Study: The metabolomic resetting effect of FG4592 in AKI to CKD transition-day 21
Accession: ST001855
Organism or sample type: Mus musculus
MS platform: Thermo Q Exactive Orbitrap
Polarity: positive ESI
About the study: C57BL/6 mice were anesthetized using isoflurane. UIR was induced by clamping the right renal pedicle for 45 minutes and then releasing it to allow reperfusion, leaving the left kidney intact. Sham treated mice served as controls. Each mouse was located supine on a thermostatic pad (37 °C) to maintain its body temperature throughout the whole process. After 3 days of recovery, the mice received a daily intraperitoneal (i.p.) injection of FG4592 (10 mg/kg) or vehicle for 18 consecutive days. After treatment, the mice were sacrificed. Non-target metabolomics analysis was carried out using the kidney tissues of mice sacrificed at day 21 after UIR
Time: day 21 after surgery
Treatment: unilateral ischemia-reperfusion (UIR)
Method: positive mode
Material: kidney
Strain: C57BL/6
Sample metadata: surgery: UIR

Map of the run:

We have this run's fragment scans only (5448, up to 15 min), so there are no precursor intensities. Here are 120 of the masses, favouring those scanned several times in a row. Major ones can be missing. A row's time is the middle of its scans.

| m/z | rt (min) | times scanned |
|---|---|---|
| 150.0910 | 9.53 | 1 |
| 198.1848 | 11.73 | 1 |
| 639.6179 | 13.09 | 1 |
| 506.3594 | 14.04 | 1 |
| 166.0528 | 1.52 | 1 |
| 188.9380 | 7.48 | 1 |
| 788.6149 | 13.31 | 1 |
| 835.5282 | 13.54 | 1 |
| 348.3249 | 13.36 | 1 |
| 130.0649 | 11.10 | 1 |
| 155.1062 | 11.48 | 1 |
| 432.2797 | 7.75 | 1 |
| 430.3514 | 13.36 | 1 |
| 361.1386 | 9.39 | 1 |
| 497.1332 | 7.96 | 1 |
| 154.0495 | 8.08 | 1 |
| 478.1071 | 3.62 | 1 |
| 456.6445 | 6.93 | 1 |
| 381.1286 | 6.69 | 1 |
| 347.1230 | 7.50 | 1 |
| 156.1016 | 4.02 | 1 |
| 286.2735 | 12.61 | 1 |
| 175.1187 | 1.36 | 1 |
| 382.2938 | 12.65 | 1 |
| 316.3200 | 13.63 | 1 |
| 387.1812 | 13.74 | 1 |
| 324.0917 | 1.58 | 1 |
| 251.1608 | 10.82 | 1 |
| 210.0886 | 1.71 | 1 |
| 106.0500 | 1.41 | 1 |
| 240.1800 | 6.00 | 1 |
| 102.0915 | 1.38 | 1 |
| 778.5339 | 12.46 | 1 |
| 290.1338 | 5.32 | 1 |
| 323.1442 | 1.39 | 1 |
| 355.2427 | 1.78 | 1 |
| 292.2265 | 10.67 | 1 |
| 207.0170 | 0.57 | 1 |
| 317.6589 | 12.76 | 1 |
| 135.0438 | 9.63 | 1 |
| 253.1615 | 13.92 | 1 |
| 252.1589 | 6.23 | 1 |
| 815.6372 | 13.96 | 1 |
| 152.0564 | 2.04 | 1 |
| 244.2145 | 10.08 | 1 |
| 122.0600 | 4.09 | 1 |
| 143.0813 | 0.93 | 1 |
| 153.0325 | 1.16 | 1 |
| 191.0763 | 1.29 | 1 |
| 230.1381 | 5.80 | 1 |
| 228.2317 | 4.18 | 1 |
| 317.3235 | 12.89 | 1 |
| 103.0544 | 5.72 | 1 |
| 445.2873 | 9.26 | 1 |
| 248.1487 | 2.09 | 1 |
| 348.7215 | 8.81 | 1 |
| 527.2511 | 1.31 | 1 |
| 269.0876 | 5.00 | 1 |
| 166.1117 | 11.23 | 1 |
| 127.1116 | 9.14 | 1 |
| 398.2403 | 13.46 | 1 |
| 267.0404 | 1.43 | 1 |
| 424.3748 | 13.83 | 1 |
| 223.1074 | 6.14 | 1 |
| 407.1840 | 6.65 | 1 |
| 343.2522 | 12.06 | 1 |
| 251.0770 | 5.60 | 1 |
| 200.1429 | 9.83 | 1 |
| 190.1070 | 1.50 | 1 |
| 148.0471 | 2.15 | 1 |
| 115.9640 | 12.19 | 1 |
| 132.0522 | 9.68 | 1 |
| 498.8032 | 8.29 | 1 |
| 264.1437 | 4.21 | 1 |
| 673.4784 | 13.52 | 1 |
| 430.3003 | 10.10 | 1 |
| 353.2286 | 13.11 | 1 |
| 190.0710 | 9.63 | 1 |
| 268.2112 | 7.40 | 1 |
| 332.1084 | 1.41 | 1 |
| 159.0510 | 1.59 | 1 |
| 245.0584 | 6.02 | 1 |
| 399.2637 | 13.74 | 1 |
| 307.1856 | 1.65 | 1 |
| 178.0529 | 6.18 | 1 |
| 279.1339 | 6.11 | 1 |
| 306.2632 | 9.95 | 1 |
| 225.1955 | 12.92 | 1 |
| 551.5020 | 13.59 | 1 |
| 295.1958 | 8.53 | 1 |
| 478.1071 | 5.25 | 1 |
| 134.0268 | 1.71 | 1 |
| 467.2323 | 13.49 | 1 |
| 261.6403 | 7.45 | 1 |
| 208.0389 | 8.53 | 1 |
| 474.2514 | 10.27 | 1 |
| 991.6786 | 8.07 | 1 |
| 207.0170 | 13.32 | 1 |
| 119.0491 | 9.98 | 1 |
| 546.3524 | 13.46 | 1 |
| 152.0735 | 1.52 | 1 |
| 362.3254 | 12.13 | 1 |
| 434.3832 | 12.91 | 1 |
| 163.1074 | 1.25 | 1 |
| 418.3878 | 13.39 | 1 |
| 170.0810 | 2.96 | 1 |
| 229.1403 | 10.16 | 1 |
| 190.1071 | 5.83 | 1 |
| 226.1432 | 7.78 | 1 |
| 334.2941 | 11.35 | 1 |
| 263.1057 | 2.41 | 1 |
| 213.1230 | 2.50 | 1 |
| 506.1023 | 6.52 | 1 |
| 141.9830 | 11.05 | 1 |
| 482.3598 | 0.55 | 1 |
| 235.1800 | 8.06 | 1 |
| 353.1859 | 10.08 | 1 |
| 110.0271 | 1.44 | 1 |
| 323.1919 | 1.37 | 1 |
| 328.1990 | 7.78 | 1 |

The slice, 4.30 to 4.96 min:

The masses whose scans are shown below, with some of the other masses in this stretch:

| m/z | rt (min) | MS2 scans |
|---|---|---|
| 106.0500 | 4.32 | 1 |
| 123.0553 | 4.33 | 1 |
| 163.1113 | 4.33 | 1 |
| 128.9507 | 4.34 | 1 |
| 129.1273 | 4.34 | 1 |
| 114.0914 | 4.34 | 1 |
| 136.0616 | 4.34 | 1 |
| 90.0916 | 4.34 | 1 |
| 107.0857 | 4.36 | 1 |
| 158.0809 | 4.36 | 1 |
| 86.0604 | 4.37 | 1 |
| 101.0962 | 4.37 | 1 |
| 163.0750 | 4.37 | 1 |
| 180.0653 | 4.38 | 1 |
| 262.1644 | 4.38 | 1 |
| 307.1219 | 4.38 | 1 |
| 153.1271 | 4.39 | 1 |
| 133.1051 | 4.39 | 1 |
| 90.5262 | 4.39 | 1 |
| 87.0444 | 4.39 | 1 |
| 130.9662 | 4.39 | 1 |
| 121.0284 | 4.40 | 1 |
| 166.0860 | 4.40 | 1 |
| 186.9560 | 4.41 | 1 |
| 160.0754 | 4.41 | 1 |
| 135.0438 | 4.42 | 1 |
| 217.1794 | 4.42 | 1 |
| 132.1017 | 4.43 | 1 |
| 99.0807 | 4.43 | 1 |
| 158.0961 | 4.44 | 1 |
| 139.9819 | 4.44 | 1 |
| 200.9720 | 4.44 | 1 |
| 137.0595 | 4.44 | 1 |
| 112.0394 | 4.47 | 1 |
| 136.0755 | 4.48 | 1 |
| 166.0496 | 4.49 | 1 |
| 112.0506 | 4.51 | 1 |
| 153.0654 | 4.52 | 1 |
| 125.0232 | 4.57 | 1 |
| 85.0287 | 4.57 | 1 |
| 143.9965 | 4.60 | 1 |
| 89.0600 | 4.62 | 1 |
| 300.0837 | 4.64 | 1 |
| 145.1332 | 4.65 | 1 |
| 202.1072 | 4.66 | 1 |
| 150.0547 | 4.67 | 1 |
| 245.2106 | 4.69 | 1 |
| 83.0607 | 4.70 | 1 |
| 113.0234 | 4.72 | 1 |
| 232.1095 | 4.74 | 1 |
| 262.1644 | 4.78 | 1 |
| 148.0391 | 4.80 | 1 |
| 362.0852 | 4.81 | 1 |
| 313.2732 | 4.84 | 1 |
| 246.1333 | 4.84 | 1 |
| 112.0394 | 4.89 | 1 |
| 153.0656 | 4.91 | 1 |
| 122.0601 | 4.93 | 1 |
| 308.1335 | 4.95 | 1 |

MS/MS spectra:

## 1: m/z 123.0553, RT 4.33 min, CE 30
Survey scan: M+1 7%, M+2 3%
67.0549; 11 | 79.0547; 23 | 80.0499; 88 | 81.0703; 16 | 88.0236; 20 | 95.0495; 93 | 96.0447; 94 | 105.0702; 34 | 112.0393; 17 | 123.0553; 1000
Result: Tentatively Nicotinamide, NC(=O)c1cccnc1 (C6H6N2O, [M+H]+).

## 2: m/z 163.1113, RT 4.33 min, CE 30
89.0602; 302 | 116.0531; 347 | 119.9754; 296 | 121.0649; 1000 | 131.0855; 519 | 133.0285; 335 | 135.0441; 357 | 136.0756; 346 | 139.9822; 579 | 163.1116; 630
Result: Best ion formula, uncertain: C11H15O+. The spectrum may be mixed.

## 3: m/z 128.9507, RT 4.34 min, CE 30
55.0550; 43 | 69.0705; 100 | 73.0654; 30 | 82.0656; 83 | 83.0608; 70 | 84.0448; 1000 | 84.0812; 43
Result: Best ion formula, uncertain: C2H3Cl2O2+. This spectrum alone may not be enough to confirm it. Much of the strong signal is not assigned to this ion. The spectrum may be mixed.

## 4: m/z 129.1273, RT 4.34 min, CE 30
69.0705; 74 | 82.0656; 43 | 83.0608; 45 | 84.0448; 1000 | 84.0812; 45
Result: Best ion formula, uncertain: C8H17O+. Another ion of the same compound would help confirm this. Much of the strong signal is not assigned to this ion. The spectrum may be mixed.

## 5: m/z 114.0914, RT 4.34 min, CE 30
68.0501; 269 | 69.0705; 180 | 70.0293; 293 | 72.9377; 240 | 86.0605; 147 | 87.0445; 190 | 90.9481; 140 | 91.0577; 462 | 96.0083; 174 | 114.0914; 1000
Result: Likely formula C6H11NO ([M+H]+, ion C6H12NO+). The spectrum may be mixed.

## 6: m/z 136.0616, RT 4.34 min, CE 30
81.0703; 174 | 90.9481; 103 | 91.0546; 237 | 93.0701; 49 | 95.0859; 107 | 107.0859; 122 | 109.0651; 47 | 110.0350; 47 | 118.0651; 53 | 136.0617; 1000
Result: Best ion formula, uncertain: C5H6N5+. The spectrum may be mixed.

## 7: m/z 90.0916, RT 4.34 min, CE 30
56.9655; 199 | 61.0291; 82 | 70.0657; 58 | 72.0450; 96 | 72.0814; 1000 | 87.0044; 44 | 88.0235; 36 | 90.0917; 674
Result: Neutral losses: H2O to 72.0814. By mass alone: 72.0814 C4H10N+. No formula scored well. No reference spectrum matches. The spectrum may be mixed.

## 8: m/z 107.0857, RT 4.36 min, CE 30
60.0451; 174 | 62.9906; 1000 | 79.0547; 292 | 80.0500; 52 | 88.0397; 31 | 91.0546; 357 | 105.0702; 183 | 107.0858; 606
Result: The ion is C8H11+. The spectrum may be mixed.

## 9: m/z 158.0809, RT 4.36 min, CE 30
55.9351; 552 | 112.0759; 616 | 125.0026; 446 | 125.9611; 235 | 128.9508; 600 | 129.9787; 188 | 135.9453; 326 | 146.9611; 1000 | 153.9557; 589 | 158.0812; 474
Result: The ion is C7H12NO3+. A better scan would help confirm this. Much of the strong signal is not assigned to this ion. The spectrum may be mixed.

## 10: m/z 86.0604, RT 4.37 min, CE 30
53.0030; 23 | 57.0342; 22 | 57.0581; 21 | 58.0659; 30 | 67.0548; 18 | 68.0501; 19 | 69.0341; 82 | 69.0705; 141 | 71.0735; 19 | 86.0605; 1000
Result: Neutral losses: NH3 to 69.0341. By mass alone: 69.0341 C4H5O+, 68.0501 C4H6N+. No formula scored well. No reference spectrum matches. The spectrum may be mixed.

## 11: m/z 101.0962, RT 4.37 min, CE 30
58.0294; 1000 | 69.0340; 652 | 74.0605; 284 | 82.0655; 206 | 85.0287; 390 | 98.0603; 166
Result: No formula scored well. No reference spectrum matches. The spectrum may be mixed.

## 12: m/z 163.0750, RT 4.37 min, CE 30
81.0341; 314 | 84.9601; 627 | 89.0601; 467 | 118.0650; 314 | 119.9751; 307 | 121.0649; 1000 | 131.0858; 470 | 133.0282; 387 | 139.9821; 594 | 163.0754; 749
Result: Neutral losses: C2H2O to 121.0649. By mass alone: 131.0858 C10H11+, 121.0649 C8H9O+, 118.0650 C8H8N+, 89.0601 C4H9O2+. Commonly read as 89.0601 (polyethylene glycol unit), though other structures fit. No formula scored well. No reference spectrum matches. The spectrum may be mixed.

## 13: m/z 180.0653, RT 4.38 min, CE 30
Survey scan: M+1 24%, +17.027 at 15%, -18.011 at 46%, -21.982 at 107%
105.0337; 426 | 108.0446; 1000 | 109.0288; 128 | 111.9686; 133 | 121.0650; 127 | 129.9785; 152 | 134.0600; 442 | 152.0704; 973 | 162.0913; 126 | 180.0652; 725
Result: Likely formula C9H9NO3 ([M+H]+, ion C9H10NO3+). Estimated probability 0.75.
Annotated peaks:
- 105.0337 C7H5O+ (C2H5NO2 lost)
- 108.0446 C6H6NO+ (C3H4O2 lost)
- 109.0288 C6H5O2+ (C3H5NO lost)
- 121.0650 C8H9O+ (CHNO2 lost)
- 134.0600 C8H8NO+ (CH2O2 lost)
- 152.0704 C8H10NO2+ (CO lost)
- 180.0652 C9H10NO3+ precursor
Candidates for C9H9NO3 [M+H]+, with the chance of each:
- 0.10 Hippuric acid, O=C(O)CNC(=O)c1ccccc1
- 0.10 CC1C(=O)OCc2ccc(C=O)n21
- 0.04 N-(3,4-dihydroxyphenyl)prop-2-enamide, C=CC(=O)Nc1ccc(O)c(O)c1
- 0.76 something else

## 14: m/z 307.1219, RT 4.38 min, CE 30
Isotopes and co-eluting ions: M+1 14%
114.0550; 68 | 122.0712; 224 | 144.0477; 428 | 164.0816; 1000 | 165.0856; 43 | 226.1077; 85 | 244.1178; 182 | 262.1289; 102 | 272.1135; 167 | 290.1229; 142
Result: Likely formula C14H19N4O2S ([M]+, ion C14H19N4O2S+). Estimated probability 0.83.
Annotated peaks:
- 114.0550 C5H8NO2+
- 122.0712 C6H8N3+
- 144.0477 C6H10NOS+
- 164.0816 C8H10N3O+
Candidates for C14H19N4O2S [M]+, with the chance of each:
- 0.19 CC(=O)Nc1nc(C)ncc1C[n+]1csc(CCO)c1C (in silico)
- 0.81 something else

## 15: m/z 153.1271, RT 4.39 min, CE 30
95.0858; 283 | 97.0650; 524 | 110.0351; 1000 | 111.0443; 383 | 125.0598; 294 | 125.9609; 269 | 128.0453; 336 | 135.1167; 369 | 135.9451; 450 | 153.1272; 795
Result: The ion is C10H17O+. The spectrum may be mixed.

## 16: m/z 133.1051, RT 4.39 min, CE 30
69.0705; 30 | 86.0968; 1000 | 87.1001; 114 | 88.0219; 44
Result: Tentatively Isoleucine, CCC(C)C(N)C(=O)O or a related isomer (C6H13NO2, [M+H]+). Estimated probability 0.58. Class: Carboxylic acids and derivatives. What was isolated is the M+1 isotope of that ion. The spectrum may be mixed.

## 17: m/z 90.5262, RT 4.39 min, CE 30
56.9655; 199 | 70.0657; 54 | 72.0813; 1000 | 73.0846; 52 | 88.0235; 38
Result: No formula scored well. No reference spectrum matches. The spectrum may be mixed.

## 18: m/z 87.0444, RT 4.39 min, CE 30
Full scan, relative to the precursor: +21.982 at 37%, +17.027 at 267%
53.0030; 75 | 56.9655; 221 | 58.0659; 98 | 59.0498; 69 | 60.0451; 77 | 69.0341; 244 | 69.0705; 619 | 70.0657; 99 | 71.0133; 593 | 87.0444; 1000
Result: Neutral losses: H2O to 69.0341, CO to 59.0498. By mass alone: 71.0133 C3H3O2+, 69.0341 C4H5O+. No formula scored well. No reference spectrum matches.

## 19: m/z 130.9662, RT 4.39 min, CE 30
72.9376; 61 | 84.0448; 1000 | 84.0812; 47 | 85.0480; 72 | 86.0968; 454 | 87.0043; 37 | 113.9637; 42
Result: No formula scored well. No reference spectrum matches. The spectrum may be mixed.

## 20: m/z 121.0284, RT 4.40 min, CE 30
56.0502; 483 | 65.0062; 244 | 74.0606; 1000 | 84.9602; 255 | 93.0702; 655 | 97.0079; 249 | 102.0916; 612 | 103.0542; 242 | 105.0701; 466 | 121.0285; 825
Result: Best ion formula, uncertain: C7H5O2+. This spectrum alone may not be enough to confirm it. The spectrum may be mixed.

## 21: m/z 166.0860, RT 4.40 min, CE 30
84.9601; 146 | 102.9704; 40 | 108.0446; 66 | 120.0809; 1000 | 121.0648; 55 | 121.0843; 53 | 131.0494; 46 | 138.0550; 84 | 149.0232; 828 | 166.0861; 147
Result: Likely Phenylalanine, NC(Cc1ccccc1)C(=O)O (C9H11NO2, [M+H]+). Estimated probability 0.85. The spectrum may be mixed.
Annotated peaks:
- 108.0446 C6H6NO+ (C3H6O lost)
- 120.0809 C8H10N+ phenylalanine immonium
- 121.0648 C8H9O+ (CH3NO lost)
- 131.0494 C9H7O+ (H2O + NH3 lost)
- 138.0550 C7H8NO2+ (C2H4 lost)
- 166.0861 C9H12NO2+ precursor
Candidates for C9H11NO2 [M+H]+, with the chance of each:
- 0.85 Phenylalanine, NC(Cc1ccccc1)C(=O)O
- 0.15 something else

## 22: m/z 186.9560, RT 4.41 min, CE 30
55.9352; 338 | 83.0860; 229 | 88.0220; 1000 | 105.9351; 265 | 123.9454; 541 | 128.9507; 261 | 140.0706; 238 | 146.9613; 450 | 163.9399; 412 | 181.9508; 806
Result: Likely iron adduct ion: FeC4H5NO4+. Estimated probability 0.93.

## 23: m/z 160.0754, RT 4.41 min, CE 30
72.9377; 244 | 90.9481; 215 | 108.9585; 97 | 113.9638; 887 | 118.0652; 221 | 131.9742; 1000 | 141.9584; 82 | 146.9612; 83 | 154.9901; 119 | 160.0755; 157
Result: Best ion formula, uncertain: C10H10NO+. This spectrum alone may not be enough to confirm it. Much of the strong signal is not assigned to this ion. The spectrum may be mixed.

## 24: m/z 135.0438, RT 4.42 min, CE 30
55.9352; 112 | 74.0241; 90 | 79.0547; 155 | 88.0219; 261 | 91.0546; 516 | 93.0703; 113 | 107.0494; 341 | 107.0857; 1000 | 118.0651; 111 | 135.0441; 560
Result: The ion is C8H7O2+. The spectrum may be mixed.

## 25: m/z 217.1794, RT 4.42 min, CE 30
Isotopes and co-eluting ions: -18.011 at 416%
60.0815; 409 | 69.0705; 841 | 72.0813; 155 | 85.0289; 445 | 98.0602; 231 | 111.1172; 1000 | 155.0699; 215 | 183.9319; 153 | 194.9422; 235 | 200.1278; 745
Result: By mass alone: 111.1172 C8H15+, 69.0705 C5H9+. No formula scored well. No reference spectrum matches.

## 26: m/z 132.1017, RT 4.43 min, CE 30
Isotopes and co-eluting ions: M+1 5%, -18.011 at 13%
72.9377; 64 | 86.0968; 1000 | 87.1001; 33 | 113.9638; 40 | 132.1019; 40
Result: Tentatively Isoleucine, CCC(C)C(N)C(=O)O or a related isomer (C6H13NO2, [M+H]+). Estimated probability 0.61. Class: Carboxylic acids and derivatives.
Annotated peaks:
- 86.0968 C5H12N+ (CH2O2 lost)
- 132.1019 C6H14NO2+ precursor

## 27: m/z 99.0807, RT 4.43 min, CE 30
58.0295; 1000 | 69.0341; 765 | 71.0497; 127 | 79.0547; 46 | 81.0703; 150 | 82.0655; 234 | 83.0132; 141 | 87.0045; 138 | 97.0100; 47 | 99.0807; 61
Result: Best ion formula, uncertain: C6H11O+. The spectrum may be mixed.

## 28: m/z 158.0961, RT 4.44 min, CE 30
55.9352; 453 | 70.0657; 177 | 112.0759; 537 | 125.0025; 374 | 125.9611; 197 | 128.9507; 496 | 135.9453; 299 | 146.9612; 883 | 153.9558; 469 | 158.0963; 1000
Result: By mass alone: 70.0657 C4H8N+. Commonly read as 70.0657 (proline immonium), though other structures fit. No formula scored well. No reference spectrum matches. The spectrum may be mixed.

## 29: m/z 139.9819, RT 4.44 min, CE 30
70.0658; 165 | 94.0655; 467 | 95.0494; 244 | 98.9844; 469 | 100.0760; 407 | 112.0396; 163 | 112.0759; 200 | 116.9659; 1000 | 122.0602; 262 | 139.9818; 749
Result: No formula scored well. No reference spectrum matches. The spectrum may be mixed.

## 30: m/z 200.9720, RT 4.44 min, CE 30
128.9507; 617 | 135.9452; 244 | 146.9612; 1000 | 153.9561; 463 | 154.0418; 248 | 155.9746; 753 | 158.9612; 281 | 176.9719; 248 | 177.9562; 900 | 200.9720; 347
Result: Reads as inorganic or metal-containing ion. Estimated probability 0.80.

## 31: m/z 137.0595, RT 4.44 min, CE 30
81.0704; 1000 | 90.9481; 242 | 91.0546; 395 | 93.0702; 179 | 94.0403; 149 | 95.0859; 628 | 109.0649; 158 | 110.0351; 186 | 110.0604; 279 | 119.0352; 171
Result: Likely formula C8H8O2 ([M+H]+, ion C8H9O2+). Estimated probability 0.80. The spectrum may be mixed.
Annotated peaks:
- 81.0704 C6H9+ (C2O2 lost)
- 91.0546 C7H7+ (CH2O2 lost)
- 93.0702 C7H9+ (CO2 lost)
- 109.0649 C7H9O+ (CO lost)
Candidates for C8H8O2 [M+H]+, with the chance of each:
- 0.36 Phenylacetic acid, O=C(O)Cc1ccccc1
- 0.64 something else

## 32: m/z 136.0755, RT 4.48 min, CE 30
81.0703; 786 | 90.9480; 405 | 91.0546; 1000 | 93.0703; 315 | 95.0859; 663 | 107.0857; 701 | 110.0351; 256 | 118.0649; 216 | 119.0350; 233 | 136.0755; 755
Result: The ion is C8H10NO+. The spectrum may be mixed.

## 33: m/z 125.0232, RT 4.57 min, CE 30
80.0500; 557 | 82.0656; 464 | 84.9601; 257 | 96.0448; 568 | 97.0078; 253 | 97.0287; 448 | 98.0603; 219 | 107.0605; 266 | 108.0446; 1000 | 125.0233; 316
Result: Best ion formula, uncertain: C6H5O3+. May be an in-source fragment. The spectrum may be mixed.

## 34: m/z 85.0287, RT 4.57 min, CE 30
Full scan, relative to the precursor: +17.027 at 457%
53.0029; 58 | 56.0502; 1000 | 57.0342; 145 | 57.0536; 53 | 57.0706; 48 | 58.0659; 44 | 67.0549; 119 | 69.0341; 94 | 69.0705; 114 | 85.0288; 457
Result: Best ion formula, uncertain: C4H5O2+.

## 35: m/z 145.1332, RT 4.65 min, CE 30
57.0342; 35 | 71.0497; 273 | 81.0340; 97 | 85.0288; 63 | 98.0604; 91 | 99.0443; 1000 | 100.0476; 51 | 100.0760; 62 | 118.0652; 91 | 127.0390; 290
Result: The ion is C7H17N2O+. Another ion of the same compound would help confirm this. Much of the strong signal is not assigned to this ion. The spectrum may be mixed.

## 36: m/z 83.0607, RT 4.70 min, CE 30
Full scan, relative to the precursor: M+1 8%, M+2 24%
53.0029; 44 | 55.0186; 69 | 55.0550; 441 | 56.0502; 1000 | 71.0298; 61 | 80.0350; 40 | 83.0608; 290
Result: Best ion formula, uncertain: C4H7N2+. Estimated probability 0.83.
Annotated peaks:
- 56.0502 C3H6N+ (HCN lost)
- 83.0608 C4H7N2+ precursor
Candidates for C4H6N2 [M+H]+, with the chance of each:
- 0.10 Fomepizole, Cc1cn[nH]c1
- 0.07 4-methylimidazole, Cc1cnc[nH]1
- 0.05 1-Methylimidazole, Cn1ccnc1
- 0.04 2-Methylimidazole, Cc1ncc[nH]1
- 0.74 something else

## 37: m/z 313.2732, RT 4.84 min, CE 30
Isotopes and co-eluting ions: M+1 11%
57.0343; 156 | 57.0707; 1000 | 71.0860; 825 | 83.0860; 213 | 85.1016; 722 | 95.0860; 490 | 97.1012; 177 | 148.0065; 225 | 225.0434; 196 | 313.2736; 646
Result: Likely the lipid MG 16:0 (C19H38O4, [M+H-H2O]+). Estimated probability 0.88.
Annotated peaks:
- 57.0343 C3H5O+
- 57.0707 C4H9+
- 71.0860 C5H11+
- 83.0860 C6H11+
- 85.1016 C6H13+
- 95.0860 C7H11+
- 97.1012 C7H13+
- 313.2736 C19H37O3+ precursor

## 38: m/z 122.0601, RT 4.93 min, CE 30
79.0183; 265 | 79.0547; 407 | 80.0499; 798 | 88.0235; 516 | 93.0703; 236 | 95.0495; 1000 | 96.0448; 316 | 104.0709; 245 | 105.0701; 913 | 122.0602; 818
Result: Best ion formula, uncertain: C7H8NO+. Estimated probability 0.81. The spectrum may be mixed.
Annotated peaks:
- 79.0183 C5H3O+ (C2H5N lost)
- 79.0547 C6H7+ (HNCO lost)
- 80.0499 C5H6N+ (C2H2O lost)
- 95.0495 C6H7O+ (HCN lost)
- 96.0448 C5H6NO+ (C2H2 lost)
- 122.0602 C7H8NO+ precursor

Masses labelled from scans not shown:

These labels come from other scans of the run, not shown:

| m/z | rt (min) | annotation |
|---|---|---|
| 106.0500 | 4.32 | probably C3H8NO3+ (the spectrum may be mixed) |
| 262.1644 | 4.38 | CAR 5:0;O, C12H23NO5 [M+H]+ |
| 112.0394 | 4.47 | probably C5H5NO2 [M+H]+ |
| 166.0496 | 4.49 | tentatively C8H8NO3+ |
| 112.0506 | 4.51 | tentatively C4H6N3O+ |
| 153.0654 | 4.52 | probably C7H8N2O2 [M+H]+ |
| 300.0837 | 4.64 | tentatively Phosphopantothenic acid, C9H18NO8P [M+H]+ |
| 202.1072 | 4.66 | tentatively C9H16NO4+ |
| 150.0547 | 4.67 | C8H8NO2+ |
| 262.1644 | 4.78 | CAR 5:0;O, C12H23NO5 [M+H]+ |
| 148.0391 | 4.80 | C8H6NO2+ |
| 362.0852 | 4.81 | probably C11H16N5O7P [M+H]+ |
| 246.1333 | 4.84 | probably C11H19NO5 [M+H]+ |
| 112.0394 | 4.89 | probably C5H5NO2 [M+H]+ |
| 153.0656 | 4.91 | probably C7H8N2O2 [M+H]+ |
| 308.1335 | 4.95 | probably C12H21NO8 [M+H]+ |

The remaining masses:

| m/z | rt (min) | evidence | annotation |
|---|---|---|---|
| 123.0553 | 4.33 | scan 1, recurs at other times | tentatively Nicotinamide, C6H6N2O [M+H]+ (perhaps background, or a peak's tail) |
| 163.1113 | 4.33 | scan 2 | tentatively C11H15O+ (the spectrum may be mixed) |
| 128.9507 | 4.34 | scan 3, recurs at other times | tentatively C2H3Cl2O2+ (the spectrum may be mixed) (perhaps background, or a peak's tail) |
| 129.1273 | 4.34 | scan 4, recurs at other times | tentatively C8H17O+ (the spectrum may be mixed) (perhaps background, or a peak's tail) |
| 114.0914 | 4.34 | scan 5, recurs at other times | probably C6H11NO [M+H]+ (the spectrum may be mixed) (perhaps background, or a peak's tail) |
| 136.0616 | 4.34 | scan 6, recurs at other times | tentatively C5H6N5+ (the spectrum may be mixed) (perhaps background, or a peak's tail) |
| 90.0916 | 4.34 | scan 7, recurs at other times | unknown (perhaps background, or a peak's tail) |
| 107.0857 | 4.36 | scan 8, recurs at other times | probably C8H11+ (the spectrum may be mixed) (perhaps background, or a peak's tail) |
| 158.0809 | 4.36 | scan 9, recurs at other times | probably C7H12NO3+ (the spectrum may be mixed) (perhaps background, or a peak's tail) |
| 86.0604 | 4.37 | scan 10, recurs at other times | unknown (perhaps background, or a peak's tail) |
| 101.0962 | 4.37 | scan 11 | unknown |
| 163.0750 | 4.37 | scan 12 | unknown |
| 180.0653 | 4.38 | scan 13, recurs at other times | probably C9H9NO3 [M+H]+ (perhaps background, or a peak's tail) |
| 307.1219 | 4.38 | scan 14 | probably C14H19N4O2S [M]+ |
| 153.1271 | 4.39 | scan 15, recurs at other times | probably C10H17O+ (the spectrum may be mixed) (perhaps background, or a peak's tail) |
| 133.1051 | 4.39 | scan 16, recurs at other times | perhaps an isotope peak of C6H14NO2+ (perhaps background, or a peak's tail) |
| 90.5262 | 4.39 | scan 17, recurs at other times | unknown (perhaps background, or a peak's tail) |
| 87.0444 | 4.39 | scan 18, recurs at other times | unknown (perhaps background, or a peak's tail) |
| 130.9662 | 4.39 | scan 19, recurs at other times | unknown (perhaps background, or a peak's tail) |
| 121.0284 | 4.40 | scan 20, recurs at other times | tentatively C7H5O2+ (the spectrum may be mixed) (perhaps background, or a peak's tail) |
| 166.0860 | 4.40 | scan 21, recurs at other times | likely Phenylalanine, C9H11NO2 [M+H]+ (the spectrum may be mixed) (perhaps background, or a peak's tail) |
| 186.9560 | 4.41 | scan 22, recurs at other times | probably an iron adduct ion (perhaps background, or a peak's tail) |
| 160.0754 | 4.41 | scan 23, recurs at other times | tentatively C10H10NO+ (the spectrum may be mixed) (perhaps background, or a peak's tail) |
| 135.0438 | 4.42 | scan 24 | probably C8H7O2+ (the spectrum may be mixed) |
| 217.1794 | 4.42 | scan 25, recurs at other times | unknown (perhaps background, or a peak's tail) |
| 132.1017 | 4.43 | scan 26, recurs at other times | tentatively Isoleucine or an isomer, C6H13NO2 [M+H]+ (perhaps background, or a peak's tail) |
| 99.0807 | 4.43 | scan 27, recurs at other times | tentatively C6H11O+ (the spectrum may be mixed) (perhaps background, or a peak's tail) |
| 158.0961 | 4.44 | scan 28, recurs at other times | unknown (perhaps background, or a peak's tail) |
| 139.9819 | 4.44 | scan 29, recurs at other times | unknown (perhaps background, or a peak's tail) |
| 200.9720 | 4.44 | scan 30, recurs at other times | probably an inorganic or metal-containing ion (perhaps background, or a peak's tail) |
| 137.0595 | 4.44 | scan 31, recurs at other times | probably C8H8O2 [M+H]+ (the spectrum may be mixed) (perhaps background, or a peak's tail) |
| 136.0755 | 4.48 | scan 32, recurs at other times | probably C8H10NO+ (the spectrum may be mixed) (perhaps background, or a peak's tail) |
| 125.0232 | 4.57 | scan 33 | tentatively C6H5O3+ (the spectrum may be mixed) |
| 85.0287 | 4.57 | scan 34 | tentatively C4H5O2+ |
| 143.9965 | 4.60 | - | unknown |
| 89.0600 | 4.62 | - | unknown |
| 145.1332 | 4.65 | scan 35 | probably C7H17N2O+ (the spectrum may be mixed) |
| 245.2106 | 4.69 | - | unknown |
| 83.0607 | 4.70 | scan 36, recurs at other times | tentatively C4H7N2+ (perhaps background, or a peak's tail) |
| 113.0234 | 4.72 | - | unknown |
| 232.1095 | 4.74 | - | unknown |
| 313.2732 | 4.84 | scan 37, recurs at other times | likely MG 16:0, C19H38O4 [M+H-H2O]+ (perhaps background, or a peak's tail) |
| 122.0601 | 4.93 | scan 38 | tentatively C7H8NO+ (the spectrum may be mixed) |